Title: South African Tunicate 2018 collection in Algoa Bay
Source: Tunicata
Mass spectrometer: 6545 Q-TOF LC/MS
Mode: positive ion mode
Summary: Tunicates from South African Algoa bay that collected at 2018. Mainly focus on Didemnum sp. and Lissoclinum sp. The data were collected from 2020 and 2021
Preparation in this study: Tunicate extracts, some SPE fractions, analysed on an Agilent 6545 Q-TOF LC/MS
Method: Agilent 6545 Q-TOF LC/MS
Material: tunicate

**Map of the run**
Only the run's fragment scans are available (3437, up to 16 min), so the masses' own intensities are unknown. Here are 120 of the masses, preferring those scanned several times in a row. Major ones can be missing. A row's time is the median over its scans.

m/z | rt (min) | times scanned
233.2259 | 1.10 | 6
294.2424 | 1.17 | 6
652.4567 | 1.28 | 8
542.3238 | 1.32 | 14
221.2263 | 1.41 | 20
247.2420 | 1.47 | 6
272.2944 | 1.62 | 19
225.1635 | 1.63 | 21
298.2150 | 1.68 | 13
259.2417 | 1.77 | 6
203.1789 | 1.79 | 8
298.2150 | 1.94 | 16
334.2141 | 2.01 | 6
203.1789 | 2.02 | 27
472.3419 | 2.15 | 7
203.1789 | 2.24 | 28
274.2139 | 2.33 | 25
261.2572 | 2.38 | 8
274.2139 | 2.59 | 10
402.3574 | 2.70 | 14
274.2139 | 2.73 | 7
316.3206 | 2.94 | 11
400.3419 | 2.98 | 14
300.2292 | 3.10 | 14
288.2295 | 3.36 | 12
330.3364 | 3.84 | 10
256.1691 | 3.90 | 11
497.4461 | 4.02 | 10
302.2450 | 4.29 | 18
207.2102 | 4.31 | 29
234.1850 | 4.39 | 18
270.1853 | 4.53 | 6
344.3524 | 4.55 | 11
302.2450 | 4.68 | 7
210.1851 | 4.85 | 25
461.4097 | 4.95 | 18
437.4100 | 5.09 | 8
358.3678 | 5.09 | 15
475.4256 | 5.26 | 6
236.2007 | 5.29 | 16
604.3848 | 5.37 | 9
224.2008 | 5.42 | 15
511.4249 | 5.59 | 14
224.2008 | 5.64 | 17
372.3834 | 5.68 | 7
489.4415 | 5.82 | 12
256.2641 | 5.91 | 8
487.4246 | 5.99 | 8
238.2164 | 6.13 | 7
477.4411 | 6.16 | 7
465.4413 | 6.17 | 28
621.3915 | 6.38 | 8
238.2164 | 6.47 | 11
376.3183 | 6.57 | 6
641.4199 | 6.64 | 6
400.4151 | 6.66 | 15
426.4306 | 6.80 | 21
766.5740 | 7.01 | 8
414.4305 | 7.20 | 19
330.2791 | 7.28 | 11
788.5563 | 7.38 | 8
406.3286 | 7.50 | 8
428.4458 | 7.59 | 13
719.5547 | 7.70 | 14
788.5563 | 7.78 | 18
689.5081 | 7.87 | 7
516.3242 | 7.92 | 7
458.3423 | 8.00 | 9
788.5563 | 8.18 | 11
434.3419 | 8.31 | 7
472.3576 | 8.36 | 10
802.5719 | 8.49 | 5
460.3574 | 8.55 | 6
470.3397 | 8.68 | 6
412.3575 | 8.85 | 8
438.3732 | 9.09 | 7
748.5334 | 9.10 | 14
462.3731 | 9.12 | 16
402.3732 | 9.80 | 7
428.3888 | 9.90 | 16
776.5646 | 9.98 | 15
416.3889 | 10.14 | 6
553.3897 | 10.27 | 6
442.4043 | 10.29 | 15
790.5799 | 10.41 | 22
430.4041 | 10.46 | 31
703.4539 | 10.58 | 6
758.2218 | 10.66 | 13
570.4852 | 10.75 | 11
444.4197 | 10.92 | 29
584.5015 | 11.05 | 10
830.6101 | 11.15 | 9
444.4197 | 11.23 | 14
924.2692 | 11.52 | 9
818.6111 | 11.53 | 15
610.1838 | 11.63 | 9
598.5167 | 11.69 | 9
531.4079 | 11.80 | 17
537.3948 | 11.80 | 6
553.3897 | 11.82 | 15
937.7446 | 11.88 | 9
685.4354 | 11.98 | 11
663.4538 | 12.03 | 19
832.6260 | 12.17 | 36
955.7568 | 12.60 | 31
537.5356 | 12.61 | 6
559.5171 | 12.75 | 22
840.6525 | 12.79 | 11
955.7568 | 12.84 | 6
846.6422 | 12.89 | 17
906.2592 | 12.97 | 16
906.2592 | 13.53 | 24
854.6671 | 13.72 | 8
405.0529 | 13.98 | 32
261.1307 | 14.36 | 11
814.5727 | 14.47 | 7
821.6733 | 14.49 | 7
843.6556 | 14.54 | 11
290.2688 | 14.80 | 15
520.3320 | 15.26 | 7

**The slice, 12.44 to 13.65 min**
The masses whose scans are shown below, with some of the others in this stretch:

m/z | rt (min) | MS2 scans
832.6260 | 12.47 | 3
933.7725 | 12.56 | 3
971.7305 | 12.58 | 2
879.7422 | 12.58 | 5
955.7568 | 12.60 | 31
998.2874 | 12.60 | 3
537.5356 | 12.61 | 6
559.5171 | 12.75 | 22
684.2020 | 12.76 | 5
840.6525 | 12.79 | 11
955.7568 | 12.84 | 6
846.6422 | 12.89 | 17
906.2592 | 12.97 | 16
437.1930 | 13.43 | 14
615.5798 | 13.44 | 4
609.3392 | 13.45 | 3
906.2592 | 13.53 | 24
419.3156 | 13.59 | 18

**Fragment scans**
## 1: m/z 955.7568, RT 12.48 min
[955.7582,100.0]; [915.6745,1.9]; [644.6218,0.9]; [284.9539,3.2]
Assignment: Tentative composition C57H104NaO9+. A better scan would help confirm this.

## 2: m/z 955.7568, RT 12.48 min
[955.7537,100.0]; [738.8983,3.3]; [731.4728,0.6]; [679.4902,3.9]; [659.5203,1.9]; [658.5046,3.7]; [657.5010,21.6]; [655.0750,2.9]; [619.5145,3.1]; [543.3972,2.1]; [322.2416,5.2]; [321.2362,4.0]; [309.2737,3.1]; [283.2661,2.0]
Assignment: Tentative composition C57H104NaO9+.

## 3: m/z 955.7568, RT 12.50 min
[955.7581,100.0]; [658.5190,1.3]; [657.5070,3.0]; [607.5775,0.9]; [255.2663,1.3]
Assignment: Tentative composition C57H104NaO9+.
Assigned peaks:
- 658.5190 C41H70O6+•
- 955.7581 C57H104NaO9+ (precursor)

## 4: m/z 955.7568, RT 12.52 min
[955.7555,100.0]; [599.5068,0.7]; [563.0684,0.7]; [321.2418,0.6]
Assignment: Tentative composition C57H104NaO9+. A better scan would help confirm this.

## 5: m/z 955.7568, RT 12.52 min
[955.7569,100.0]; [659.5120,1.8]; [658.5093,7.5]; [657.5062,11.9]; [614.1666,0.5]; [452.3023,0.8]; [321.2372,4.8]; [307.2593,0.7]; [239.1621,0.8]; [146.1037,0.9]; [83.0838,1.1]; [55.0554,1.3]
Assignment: Tentative composition C57H104NaO9+. A better scan would help confirm this.

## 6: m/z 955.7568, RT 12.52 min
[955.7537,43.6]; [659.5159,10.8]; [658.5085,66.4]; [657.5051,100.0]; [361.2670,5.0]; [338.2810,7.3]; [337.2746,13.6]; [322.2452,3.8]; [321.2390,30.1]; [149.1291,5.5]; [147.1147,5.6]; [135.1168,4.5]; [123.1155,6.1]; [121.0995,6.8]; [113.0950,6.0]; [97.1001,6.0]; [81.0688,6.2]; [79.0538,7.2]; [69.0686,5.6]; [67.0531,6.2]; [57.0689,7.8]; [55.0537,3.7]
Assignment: Tentative composition C57H104NaO9+.
Assigned peaks:
- 57.0689 C4H9+
- 79.0538 C6H7+
- 81.0688 C6H9+
- 135.1168 C10H15+
- 321.2390 C18H34NaO3+
- 337.2746 C21H37O3+
- 955.7537 C57H104NaO9+ (precursor)

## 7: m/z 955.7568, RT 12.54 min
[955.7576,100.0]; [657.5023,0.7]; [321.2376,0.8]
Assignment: Composition C57H104NaO9+; not identified further. A better scan would help confirm this.

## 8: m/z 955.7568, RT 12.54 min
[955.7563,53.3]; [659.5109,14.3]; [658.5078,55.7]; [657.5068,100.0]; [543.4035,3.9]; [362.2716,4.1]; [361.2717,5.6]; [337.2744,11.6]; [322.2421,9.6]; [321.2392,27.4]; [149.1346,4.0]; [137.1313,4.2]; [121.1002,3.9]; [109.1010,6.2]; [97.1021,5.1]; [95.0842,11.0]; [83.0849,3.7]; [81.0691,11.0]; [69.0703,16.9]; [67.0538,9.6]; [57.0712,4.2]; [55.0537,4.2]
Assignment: Tentative composition C57H104NaO9+.
Assigned peaks:
- 55.0537 C4H7+
- 67.0538 C5H7+
- 69.0703 C5H9+
- 81.0691 C6H9+
- 97.1021 C7H13+
- 109.1010 C8H13+
- 321.2392 C18H34NaO3+
- 337.2744 C21H37O3+
- 955.7563 C57H104NaO9+ (precursor)

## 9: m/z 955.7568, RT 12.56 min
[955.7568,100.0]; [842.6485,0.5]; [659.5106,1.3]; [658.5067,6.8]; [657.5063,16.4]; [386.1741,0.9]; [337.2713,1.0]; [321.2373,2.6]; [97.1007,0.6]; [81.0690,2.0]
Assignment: Tentative composition C57H104NaO9+.
Assigned peaks:
- 81.0690 C6H9+
- 337.2713 C19H38NaO3+
- 955.7568 C57H104NaO9+ (precursor)

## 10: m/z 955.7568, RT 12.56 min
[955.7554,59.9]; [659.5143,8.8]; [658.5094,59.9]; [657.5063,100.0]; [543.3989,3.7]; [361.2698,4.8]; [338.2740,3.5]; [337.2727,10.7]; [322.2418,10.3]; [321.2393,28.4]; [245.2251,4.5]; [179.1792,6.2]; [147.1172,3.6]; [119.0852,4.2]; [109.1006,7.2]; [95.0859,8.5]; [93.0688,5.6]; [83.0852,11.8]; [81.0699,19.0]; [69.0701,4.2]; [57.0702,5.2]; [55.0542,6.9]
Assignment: Tentative composition C57H104NaO9+.
Assigned peaks:
- 55.0542 C4H7+
- 57.0702 C4H9+
- 69.0701 C5H9+
- 81.0699 C6H9+
- 83.0852 C6H11+
- 95.0859 C7H11+
- 109.1006 C8H13+
- 119.0852 C9H11+
- 179.1792 C13H23+
- 321.2393 C18H34NaO3+
- 361.2698 C21H38NaO3+
- 955.7554 C57H104NaO9+ (precursor)

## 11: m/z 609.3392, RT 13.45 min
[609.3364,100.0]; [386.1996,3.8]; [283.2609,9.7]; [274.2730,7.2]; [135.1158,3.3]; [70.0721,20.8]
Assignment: Tentative composition C34H50NaO8+. A better scan would help confirm this.

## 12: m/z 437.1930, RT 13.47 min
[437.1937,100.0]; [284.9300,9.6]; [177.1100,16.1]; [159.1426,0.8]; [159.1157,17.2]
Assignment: Tentative composition C24H30NaO6+. A better scan would help confirm this.

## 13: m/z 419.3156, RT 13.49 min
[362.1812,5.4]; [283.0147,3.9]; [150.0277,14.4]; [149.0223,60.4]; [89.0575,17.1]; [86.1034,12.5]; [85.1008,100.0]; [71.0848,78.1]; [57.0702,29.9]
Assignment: By mass alone: 85.1008 C6H13+, 71.0848 C5H11+, 57.0702 C4H9+. No formula scored well. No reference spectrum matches.

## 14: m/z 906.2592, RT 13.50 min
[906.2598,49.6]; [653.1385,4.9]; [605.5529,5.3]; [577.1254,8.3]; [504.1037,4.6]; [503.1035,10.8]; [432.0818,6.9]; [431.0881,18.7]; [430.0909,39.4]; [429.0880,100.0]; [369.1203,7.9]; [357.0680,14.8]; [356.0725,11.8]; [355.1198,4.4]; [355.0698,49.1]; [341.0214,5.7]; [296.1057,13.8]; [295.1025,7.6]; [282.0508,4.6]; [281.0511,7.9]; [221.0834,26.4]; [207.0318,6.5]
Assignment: Likely siloxane background ion.

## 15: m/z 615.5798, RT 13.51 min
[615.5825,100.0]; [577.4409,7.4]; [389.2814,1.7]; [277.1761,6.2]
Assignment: Composition C38H76N2NaO2+; not identified further. Another ion of the same compound would help confirm this.

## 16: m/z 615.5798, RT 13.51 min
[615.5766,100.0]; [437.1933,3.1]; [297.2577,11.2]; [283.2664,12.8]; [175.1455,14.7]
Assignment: [M+Na]+ of C38H76N2O2; a weak lead is CCCCCCCCCCCCCCCCCC(=O)NCCNC(=O)CCCCCCCCCCCCCCCCC or something close to it. Class: Fatty Acyls. Another ion of the same compound would help confirm this.
Assigned peaks:
- 297.2577 C22H33+
- 615.5766 C38H76N2NaO2+ (precursor)

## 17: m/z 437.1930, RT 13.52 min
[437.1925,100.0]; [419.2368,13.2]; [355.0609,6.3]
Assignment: Tentative composition C24H30NaO6+. A better scan would help confirm this.

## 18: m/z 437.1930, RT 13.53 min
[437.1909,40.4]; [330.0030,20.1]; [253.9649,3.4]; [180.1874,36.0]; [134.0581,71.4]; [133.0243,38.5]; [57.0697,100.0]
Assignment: Tentative composition C24H30NaO6+. A better scan would help confirm this.
Assigned peaks:
- 57.0697 C4H9+
- 437.1909 C24H30NaO6+ (precursor)

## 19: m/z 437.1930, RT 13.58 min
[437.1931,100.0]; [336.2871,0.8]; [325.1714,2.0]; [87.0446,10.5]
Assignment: Tentative composition C24H30NaO6+.
Assigned peaks:
- 87.0446 C4H7O2+
- 437.1931 C24H30NaO6+ (precursor)

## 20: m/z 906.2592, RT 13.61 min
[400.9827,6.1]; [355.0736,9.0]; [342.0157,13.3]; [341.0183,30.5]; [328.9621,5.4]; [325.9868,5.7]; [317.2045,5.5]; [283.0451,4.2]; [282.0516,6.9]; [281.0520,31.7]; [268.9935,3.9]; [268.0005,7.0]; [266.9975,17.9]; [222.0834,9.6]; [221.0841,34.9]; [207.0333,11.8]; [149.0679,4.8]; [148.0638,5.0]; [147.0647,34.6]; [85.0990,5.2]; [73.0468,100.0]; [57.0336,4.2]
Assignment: Likely siloxane background ion.

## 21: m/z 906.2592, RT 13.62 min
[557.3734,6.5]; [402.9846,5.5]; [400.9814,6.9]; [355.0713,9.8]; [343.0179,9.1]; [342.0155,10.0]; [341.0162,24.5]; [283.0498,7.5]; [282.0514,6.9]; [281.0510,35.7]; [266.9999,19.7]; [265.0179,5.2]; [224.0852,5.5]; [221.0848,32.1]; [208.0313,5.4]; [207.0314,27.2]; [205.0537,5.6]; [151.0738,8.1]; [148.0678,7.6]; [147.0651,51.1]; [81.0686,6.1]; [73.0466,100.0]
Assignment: Likely siloxane background ion.

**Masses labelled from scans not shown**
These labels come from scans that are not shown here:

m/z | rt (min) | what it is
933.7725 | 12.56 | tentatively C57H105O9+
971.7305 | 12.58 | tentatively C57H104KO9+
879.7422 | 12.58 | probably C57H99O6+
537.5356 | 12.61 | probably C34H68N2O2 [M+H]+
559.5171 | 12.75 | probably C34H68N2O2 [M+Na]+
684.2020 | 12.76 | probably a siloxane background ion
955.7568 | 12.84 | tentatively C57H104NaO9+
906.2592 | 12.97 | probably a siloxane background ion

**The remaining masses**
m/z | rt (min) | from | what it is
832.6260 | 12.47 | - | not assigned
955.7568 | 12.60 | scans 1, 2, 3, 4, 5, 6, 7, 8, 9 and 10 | tentatively C57H104NaO9+
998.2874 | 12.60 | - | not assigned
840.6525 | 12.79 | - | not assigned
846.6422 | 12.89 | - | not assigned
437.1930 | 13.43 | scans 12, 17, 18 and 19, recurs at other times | tentatively C24H30NaO6+ (perhaps background, or a peak's tail)
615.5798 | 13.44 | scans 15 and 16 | tentatively CCCCCCCCCCCCCCCCCC(=O)NCCNC(=O)CCCCCCCCCCCCCCCCC or an isomer, C38H76N2O2 [M+Na]+, usually a lab contaminant
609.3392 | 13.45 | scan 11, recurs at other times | tentatively C34H50NaO8+ (perhaps background, or a peak's tail)
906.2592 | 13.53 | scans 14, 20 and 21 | probably a siloxane background ion
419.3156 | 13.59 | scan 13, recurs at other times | not assigned (perhaps background, or a peak's tail)